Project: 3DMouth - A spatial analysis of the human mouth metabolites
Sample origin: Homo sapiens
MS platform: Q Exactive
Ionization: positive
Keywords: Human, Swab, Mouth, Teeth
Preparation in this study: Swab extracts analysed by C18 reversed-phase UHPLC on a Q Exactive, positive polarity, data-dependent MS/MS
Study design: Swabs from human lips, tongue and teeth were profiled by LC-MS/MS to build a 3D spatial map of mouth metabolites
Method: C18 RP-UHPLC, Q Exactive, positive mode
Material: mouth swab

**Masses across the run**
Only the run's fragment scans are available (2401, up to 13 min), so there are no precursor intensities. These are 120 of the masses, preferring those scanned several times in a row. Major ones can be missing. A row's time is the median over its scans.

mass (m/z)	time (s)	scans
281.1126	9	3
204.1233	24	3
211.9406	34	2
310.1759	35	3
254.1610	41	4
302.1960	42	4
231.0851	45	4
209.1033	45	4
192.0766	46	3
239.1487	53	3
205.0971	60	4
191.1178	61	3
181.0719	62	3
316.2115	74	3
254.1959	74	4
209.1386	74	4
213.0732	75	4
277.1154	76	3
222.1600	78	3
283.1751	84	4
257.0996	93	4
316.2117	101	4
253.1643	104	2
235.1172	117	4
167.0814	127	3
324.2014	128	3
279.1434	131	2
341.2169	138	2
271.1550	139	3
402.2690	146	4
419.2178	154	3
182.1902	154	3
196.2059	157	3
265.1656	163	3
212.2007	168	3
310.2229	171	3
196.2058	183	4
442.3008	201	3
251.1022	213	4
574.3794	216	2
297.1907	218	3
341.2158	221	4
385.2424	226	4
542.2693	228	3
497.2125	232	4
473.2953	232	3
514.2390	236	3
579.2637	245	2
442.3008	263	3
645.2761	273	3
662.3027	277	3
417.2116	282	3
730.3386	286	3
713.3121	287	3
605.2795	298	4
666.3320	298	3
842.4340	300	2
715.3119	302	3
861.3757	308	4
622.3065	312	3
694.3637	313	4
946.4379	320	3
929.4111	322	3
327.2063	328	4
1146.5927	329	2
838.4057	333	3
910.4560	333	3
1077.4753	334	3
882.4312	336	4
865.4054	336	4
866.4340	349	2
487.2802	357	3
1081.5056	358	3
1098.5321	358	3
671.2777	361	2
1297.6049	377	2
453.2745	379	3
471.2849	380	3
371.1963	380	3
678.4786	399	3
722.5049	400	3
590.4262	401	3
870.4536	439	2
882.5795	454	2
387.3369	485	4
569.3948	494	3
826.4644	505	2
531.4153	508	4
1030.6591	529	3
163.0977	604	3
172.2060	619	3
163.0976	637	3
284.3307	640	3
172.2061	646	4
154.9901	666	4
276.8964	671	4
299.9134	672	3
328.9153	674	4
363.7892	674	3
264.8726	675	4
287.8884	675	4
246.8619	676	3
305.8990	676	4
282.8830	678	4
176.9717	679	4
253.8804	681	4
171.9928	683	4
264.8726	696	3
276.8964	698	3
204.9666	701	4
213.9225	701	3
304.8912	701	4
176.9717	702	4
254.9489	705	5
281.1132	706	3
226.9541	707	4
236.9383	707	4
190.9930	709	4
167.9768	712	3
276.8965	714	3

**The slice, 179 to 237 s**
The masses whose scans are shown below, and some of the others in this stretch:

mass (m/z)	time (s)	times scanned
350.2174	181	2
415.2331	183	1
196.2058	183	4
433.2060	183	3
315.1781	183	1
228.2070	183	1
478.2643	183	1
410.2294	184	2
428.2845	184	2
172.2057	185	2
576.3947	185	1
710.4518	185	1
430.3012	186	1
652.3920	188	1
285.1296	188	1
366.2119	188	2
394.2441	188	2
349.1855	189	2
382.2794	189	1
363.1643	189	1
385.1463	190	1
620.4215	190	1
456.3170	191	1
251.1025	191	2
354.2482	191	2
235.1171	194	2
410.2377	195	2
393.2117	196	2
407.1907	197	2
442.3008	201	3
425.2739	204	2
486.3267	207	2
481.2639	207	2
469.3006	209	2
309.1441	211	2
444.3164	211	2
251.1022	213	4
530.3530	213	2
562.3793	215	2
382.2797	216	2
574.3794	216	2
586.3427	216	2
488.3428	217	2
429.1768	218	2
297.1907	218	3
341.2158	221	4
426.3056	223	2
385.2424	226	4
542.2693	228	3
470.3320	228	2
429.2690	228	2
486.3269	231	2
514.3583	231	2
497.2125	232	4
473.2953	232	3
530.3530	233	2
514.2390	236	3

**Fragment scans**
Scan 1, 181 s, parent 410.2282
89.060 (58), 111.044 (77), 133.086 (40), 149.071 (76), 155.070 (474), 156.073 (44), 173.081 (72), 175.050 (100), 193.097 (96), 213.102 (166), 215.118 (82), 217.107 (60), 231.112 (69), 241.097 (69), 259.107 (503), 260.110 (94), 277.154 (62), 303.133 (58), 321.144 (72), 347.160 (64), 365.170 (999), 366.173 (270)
Tentative composition C20H32N3O6+.
Peak formulas, by exact mass:
- 365.170 = C18H25N2O6+
- 347.160 = C18H23N2O5+
- 321.144 = C16H21N2O5+
- 277.154 = C15H21N2O3+
- 231.112 = C13H15N2O2+
- 217.107 = C10H17O5+
- 215.118 = C13H15N2O+
- 213.102 = C13H13N2O+
- 193.097 = C10H13N2O2+
- 175.050 = C9H7N2O2+
- 149.071 = C8H9N2O+
- 111.044 = C6H7O2+
- 89.060 = C4H9O2+

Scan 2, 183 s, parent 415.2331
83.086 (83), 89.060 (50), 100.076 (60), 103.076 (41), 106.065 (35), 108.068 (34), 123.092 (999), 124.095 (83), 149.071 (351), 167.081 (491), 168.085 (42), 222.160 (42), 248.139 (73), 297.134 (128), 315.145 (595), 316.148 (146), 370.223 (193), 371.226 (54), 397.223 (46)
Tentative composition C22H31N4O4+.
Peak formulas, by exact mass:
- 397.223 = C22H29N4O3+
- 315.145 = C16H19N4O3+
- 297.134 = C16H17N4O2+
- 248.139 = C13H18N3O2+
- 222.160 = C12H20N3O+
- 167.081 = C8H11N2O2+
- 149.071 = C8H9N2O+
- 123.092 = C7H11N2+
- 103.076 = C5H11O2+
- 100.076 = C5H10NO+
- 83.086 = C6H11+

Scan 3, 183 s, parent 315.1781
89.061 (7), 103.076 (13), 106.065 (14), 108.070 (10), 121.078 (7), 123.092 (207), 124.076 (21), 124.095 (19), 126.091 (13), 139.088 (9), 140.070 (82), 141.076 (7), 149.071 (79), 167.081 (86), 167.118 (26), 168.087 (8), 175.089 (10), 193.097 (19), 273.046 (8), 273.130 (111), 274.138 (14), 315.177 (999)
Ion formula C14H28NaO6+; adduct and structure open. This ion alone may not settle the call.

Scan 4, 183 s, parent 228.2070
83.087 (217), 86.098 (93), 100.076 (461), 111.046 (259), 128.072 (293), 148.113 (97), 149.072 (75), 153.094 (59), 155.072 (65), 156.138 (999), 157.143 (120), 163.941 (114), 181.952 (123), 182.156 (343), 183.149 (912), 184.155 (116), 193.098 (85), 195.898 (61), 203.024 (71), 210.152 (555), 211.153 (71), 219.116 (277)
Tentative composition C12H26N3O+. This scan alone may not settle the call.
Peak formulas, by exact mass:
- 183.149 = C10H19N2O+
- 182.156 = C11H20NO+
- 156.138 = C9H18NO+
- 100.076 = C5H10NO+
- 86.098 = C5H12N+
- 83.087 = C6H11+

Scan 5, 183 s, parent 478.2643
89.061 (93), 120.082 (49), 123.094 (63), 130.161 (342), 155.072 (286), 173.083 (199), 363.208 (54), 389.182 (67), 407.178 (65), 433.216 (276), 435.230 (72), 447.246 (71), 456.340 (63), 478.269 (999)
Small ions: 130.161 C8H20N+, 123.094 C7H11N2+, 89.061 C4H9O2+. Often a marker: 89.061 (polyethylene glycol unit); isomers are possible. No confident formula. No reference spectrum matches.

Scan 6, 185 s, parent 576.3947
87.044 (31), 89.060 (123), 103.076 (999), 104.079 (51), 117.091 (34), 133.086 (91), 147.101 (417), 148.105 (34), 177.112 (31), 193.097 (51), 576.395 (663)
Ion C26H58NO12+, likely [M+NH4]+ of C26H54O12; structure open.
Peak formulas, by exact mass:
- 576.395 = C26H58NO12+ (precursor)
- 147.101 = C7H15O3+
- 103.076 = C5H11O2+
- 89.060 = C4H9O2+
Possible structures for C26H54O12 [M+NH4]+ (probability):
- COCCOCCOCCOCCOCCOCCOCCOCCOCCOCCOCCOC(C)C (47%)
- CCCOCCOCCOCCOCCOCCOCCOCCOCCOCCOCCOCCOC (10%)
- CCOCCOCCOCCOCCOCCOCCOCCOCCOCCOCCOCCOCC (3%)
- not listed (40%)

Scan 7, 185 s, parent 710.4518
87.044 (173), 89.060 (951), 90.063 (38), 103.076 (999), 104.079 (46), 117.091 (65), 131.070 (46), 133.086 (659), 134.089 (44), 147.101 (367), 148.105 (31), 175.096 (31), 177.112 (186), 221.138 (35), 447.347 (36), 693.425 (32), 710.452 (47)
[M+NH4]+ of C31H64O16; best candidate, uncertain: COCCOCCOCCOCCOCCOCCOCCOCCOCCOCCOCCOCCOCCOCCOCCO.
Peak formulas, by exact mass:
- 710.452 = C31H68NO16+ (precursor)
- 177.112 = C8H17O4+
- 147.101 = C7H15O3+
- 131.070 = C6H11O3+
- 117.091 = C6H13O2+
- 103.076 = C5H11O2+
- 89.060 = C4H9O2+
- 87.044 = C4H7O2+
Possible structures for C31H64O16 [M+NH4]+ (probability):
- COCCOCCOCCOCCOCCOCCOCCOCCOCCOCCOCCOCCOCCOCCOCCO (62%)
- not listed (38%)

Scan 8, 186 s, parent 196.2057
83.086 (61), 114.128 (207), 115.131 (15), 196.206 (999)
Likely N,N-Dicyclohexylmethylamine, CN(C1CCCCC1)C1CCCCC1 (C13H25N, [M+H]+).
Peak formulas, by exact mass:
- 196.206 = C13H26N+ (precursor)
- 114.128 = C7H16N+ from *N(C)C1CCCCC1
- 83.086 = C6H11+ from *C1CCCCC1
Possible structures for C13H25N [M+H]+ (probability):
- N,N-Dicyclohexylmethylamine, CN(C1CCCCC1)C1CCCCC1 (88%)
- N-hept-6-enylcyclohexanamine, C=CCCCCCNC1CCCCC1 (5%)
- not listed (7%)

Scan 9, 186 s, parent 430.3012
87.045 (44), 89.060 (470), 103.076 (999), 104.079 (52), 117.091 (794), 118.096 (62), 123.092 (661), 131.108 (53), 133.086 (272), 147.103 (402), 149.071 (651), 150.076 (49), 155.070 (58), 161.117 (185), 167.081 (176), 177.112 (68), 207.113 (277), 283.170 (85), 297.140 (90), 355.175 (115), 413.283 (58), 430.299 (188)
Tentative composition C19H44NO9+.
Peak formulas, by exact mass:
- 430.299 = C19H44NO9+ (precursor)
- 177.112 = C8H17O4+
- 161.117 = C8H17O3+
- 147.103 = C7H15O3+
- 131.108 = C7H15O2+
- 117.091 = C6H13O2+
- 103.076 = C5H11O2+
- 89.060 = C4H9O2+
- 87.045 = C4H7O2+

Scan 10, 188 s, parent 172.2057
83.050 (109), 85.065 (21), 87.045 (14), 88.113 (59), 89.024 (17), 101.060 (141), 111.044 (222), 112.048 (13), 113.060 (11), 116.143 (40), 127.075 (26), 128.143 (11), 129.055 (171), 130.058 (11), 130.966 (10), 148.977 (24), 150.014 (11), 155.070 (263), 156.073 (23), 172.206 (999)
Tentative composition C11H26N+. The call may need more than this one scan.

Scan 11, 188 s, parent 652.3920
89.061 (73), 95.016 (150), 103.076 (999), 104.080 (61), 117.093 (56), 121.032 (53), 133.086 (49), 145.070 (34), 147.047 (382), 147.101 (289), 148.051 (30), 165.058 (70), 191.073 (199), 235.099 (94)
Tentative composition C28H62NO13S+.
Peak formulas, by exact mass:
- 191.073 = C8H15O3S+
- 165.058 = C6H13O3S+
- 147.101 = C7H15O3+
- 147.047 = C6H11O2S+
- 121.032 = C4H9O2S+
- 117.093 = C6H13O2+
- 103.076 = C5H11O2+
- 95.016 = C2H7O2S+
- 89.061 = C4H9O2+

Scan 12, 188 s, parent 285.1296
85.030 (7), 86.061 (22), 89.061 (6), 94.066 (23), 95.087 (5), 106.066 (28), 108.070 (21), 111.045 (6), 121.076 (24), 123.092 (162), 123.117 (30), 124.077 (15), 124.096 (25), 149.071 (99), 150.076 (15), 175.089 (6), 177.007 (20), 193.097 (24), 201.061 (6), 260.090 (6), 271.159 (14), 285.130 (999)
Ion formula C12H22NaO6+; adduct and structure open. This ion alone may not settle the call.

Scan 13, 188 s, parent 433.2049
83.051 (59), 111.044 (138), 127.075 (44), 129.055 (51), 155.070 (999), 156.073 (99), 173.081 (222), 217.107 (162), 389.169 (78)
[M+H]+ of C20H32O10; best candidate, uncertain: 1,4,7,14,17,20-hexaoxacyclohexacosane-8,13,21,26-tetrone, O=C1CCCCC(=O)OCCOCCOC(=O)CCCCC(=O)OCCOCCO1.
Peak formulas, by exact mass:
- 217.107 = C10H17O5+
- 129.055 = C6H9O3+
- 127.075 = C7H11O2+
- 111.044 = C6H7O2+
- 83.051 = C5H7O+
Possible structures for C20H32O10 [M+H]+ (probability):
- 1,4,7,14,17,20-hexaoxacyclohexacosane-8,13,21,26-tetrone, O=C1CCCCC(=O)OCCOCCOC(=O)CCCCC(=O)OCCOCCO1 (66%)
- not listed (34%)

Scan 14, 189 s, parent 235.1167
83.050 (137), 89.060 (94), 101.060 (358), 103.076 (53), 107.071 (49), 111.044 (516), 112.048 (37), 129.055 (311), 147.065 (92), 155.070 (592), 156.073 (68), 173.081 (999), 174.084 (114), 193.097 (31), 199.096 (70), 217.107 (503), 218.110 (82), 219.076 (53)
Tentatively 6-[2-(2-hydroxyethoxy)ethoxy]-6-oxohexanoic acid, O=C(O)CCCCC(=O)OCCOCCO or a related isomer (C10H18O6, [M+H]+). Likely class: Hydroxy acids and derivatives.
Peak formulas, by exact mass:
- 217.107 = C10H17O5+
- 199.096 = C10H15O4+
- 147.065 = C6H11O4+
- 129.055 = C6H9O3+
- 111.044 = C6H7O2+
- 107.071 = C4H11O3+
- 103.076 = C5H11O2+
- 101.060 = C5H9O2+
- 89.060 = C4H9O2+
- 83.050 = C5H7O+
Possible structures for C10H18O6 [M+H]+ (probability):
- 6-[2-(2-hydroxyethoxy)ethoxy]-6-oxohexanoic acid, O=C(O)CCCCC(=O)OCCOCCO (33%)
- bis(2-hydroxyethyl) hexanedioate, O=C(CCCCC(=O)OCCO)OCCO (18%)
- not listed (49%)

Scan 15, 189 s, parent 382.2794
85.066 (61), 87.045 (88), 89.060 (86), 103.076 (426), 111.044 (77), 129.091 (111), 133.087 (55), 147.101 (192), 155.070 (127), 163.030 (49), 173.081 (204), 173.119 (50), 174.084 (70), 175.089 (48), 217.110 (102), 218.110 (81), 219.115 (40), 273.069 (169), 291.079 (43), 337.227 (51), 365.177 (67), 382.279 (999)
Small ions: 89.060 C4H9O2+, 87.045 C4H7O2+. Often a marker: 89.060 (polyethylene glycol unit); isomers are possible. Ranked ion formulas (unconfirmed): C18H40NO7+ 0.28. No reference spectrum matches.

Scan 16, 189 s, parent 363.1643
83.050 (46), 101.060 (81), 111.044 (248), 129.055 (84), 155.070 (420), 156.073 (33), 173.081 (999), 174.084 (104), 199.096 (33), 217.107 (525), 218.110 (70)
[M+H]+ of C16H26O9; best candidate, uncertain: O=C(O)CCCCC(=O)OCCOCCOC(=O)CCCCC(=O)O.
Peak formulas, by exact mass:
- 217.107 = C10H17O5+
- 129.055 = C6H9O3+
- 111.044 = C6H7O2+
- 101.060 = C5H9O2+
- 83.050 = C5H7O+
Possible structures for C16H26O9 [M+H]+ (probability):
- O=C(O)CCCCC(=O)OCCOCCOC(=O)CCCCC(=O)O (57%)
- not listed (43%)

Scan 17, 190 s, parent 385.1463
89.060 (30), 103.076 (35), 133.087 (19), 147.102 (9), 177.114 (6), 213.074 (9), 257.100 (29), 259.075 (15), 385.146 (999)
Appears at about the same time as scan 16, and together they fit one molecule, C16H26O9, as [M+H]+ there and [M+Na]+ here. [M+Na]+ of C16H26O9; best candidate, uncertain: O=C(O)CCCCC(=O)OCCOCCOC(=O)CCCCC(=O)O. Likely class: Carboxylic acids and derivatives. This ion alone may not settle the call.
Peak formulas, by exact mass:
- 385.146 = C16H26NaO9+ (precursor)
- 213.074 = C8H14NaO5+
- 177.114 = C8H17O4+
- 147.102 = C7H15O3+
- 103.076 = C5H11O2+
- 89.060 = C4H9O2+

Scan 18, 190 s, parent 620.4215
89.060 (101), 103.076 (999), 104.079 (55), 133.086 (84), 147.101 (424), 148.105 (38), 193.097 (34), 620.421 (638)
Ion C28H62NO13+, likely [M+NH4]+ of C28H58O13; structure open.
Peak formulas, by exact mass:
- 620.421 = C28H62NO13+ (precursor)
- 147.101 = C7H15O3+
- 103.076 = C5H11O2+
- 89.060 = C4H9O2+

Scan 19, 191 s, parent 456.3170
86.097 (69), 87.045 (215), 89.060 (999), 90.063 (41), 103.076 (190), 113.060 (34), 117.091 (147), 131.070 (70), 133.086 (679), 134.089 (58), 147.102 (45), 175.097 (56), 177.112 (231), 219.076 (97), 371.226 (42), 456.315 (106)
Tentative composition C21H46NO9+.
Peak formulas, by exact mass:
- 456.315 = C21H46NO9+ (precursor)
- 371.226 = C16H35O9+
- 177.112 = C8H17O4+
- 175.097 = C8H15O4+
- 147.102 = C7H15O3+
- 131.070 = C6H11O3+
- 117.091 = C6H13O2+
- 103.076 = C5H11O2+
- 89.060 = C4H9O2+
- 87.045 = C4H7O2+

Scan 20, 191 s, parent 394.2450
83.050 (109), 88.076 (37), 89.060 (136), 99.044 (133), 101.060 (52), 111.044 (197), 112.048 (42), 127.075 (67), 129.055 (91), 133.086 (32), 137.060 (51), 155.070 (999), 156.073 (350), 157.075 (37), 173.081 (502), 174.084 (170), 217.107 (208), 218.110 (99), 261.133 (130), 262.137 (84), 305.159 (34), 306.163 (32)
Tentative composition C18H36NO8+. This scan alone may not settle the call.
Peak formulas, by exact mass:
- 261.133 = C12H21O6+
- 217.107 = C10H17O5+
- 137.060 = C8H9O2+
- 129.055 = C6H9O3+
- 127.075 = C7H11O2+
- 111.044 = C6H7O2+
- 101.060 = C5H9O2+
- 99.044 = C5H7O2+
- 89.060 = C4H9O2+
- 83.050 = C5H7O+

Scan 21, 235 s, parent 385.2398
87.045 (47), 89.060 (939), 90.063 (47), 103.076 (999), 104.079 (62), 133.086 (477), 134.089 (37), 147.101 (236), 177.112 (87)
[M+H]+ of C17H36O9; best candidate, uncertain: COCCOCCOCCOCCOCCOCCOCCOCCO.
Peak formulas, by exact mass:
- 177.112 = C8H17O4+
- 147.101 = C7H15O3+
- 103.076 = C5H11O2+
- 89.060 = C4H9O2+
- 87.045 = C4H7O2+
Possible structures for C17H36O9 [M+H]+ (probability):
- COCCOCCOCCOCCOCCOCCOCCOCCO (53%)
- not listed (47%)

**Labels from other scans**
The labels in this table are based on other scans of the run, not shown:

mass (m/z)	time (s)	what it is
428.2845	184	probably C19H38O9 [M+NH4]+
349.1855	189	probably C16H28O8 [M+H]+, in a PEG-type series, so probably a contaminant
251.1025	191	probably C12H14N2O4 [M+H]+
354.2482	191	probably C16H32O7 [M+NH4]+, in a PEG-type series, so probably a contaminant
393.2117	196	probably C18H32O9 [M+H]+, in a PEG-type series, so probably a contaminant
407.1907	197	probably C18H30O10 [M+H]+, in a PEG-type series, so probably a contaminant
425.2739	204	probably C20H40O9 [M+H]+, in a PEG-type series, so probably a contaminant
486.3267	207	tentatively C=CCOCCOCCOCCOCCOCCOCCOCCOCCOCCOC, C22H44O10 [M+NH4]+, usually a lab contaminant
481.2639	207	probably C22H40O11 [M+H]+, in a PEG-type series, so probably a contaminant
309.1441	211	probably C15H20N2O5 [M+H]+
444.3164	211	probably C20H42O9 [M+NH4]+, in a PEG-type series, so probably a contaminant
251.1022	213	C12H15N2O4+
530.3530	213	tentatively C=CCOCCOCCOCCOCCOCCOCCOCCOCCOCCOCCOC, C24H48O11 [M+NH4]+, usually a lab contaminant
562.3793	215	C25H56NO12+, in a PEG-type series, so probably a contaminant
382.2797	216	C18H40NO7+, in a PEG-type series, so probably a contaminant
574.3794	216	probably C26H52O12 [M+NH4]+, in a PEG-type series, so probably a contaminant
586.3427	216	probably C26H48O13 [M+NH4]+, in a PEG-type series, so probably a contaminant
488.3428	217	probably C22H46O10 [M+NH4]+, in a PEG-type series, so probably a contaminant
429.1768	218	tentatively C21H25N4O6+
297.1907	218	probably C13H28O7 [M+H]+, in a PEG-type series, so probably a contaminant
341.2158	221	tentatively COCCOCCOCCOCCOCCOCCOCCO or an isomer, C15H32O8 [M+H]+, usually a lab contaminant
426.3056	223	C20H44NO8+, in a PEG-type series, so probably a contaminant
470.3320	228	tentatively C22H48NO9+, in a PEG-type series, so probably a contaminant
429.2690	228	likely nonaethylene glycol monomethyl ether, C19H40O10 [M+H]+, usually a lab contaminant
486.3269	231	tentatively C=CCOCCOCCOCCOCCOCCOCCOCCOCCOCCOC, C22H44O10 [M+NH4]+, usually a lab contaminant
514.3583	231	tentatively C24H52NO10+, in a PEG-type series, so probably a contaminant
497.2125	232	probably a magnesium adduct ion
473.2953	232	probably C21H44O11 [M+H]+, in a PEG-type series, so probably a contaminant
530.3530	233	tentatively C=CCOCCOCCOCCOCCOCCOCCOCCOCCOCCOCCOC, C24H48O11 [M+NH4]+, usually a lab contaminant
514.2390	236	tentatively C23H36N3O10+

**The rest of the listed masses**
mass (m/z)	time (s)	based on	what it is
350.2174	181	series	likely a PEG-type polymer or detergent, in a series 44.026 Da apart in neutral mass
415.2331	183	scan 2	tentatively C22H31N4O4+
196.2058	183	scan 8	likely N,N-Dicyclohexylmethylamine, C13H25N [M+H]+, usually a lab contaminant
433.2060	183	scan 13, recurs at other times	tentatively 1,4,7,14,17,20-hexaoxacyclohexacosane-8,13,21,26-tetrone, C20H32O10 [M+H]+, usually a lab contaminant (perhaps background, or a peak's tail)
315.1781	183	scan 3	probably C14H28NaO6+
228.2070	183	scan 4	tentatively C12H26N3O+
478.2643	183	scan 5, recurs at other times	not assigned (perhaps background, or a peak's tail)
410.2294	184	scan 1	tentatively C20H32N3O6+
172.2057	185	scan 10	tentatively C11H26N+
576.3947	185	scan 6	probably C26H54O12 [M+NH4]+, in a PEG-type series, so probably a contaminant
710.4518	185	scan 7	tentatively COCCOCCOCCOCCOCCOCCOCCOCCOCCOCCOCCOCCOCCOCCOCCO, C31H64O16 [M+NH4]+, usually a lab contaminant
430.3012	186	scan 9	tentatively C19H44NO9+, in a PEG-type series, so probably a contaminant
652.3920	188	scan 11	tentatively C28H62NO13S+, in a PEG-type series, so probably a contaminant
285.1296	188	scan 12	probably C12H22NaO6+
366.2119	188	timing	probably [M+NH4]+ of the molecule that gives 349.1855 (C16H28O8), in a PEG-type series, so probably a contaminant
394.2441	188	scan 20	tentatively C18H36NO8+, in a PEG-type series, so probably a contaminant
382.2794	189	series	likely a PEG-type polymer or detergent, in a series 44.026 Da apart in neutral mass
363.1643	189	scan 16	tentatively O=C(O)CCCCC(=O)OCCOCCOC(=O)CCCCC(=O)O, C16H26O9 [M+H]+, usually a lab contaminant
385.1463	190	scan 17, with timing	probably [M+Na]+ of the molecule that gives 363.1643 (tentatively O=C(O)CCCCC(=O)OCCOCCOC(=O)CCCCC(=O)O), usually a lab contaminant
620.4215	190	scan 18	probably C28H58O13 [M+NH4]+, in a PEG-type series, so probably a contaminant
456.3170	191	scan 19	tentatively C21H46NO9+
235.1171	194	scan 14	tentatively 6-[2-(2-hydroxyethoxy)ethoxy]-6-oxohexanoic acid or an isomer, C10H18O6 [M+H]+, usually a lab contaminant
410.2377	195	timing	probably [M+NH4]+ of the molecule that gives 393.2117 (C18H32O9), in a PEG-type series, so probably a contaminant
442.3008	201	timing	probably [M+NH4]+ of the molecule that gives 425.2739 (C20H40O9), in a PEG-type series, so probably a contaminant
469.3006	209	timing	probably [M+H]+ of the molecule that gives 486.3267 (tentatively C=CCOCCOCCOCCOCCOCCOCCOCCOCCOCCOC), usually a lab contaminant
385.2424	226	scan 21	tentatively COCCOCCOCCOCCOCCOCCOCCOCCO, C17H36O9 [M+H]+, usually a lab contaminant
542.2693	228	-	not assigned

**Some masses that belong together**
- At 189 s, 2 masses probably come from one molecule, C16H28O8, in a PEG-type series, so probably a contaminant: 349.1855 [M+H]+ and 366.2119 [M+NH4]+.
- At 189 s, 2 masses probably come from one molecule, tentatively O=C(O)CCCCC(=O)OCCOCCOC(=O)CCCCC(=O)O (C16H26O9), usually a lab contaminant: 363.1643 [M+H]+ and 385.1463 [M+Na]+.
- At 196 s, 2 masses probably come from one molecule, C18H32O9, in a PEG-type series, so probably a contaminant: 393.2117 [M+H]+ and 410.2377 [M+NH4]+.
- At 204 s, 2 masses probably come from one molecule, C20H40O9, in a PEG-type series, so probably a contaminant: 425.2739 [M+H]+ and 442.3008 [M+NH4]+.
- At 207 s, 2 masses probably come from one molecule, tentatively C=CCOCCOCCOCCOCCOCCOCCOCCOCCOCCOC (C22H44O10), usually a lab contaminant: 486.3267 [M+NH4]+ and 469.3006 [M+H]+.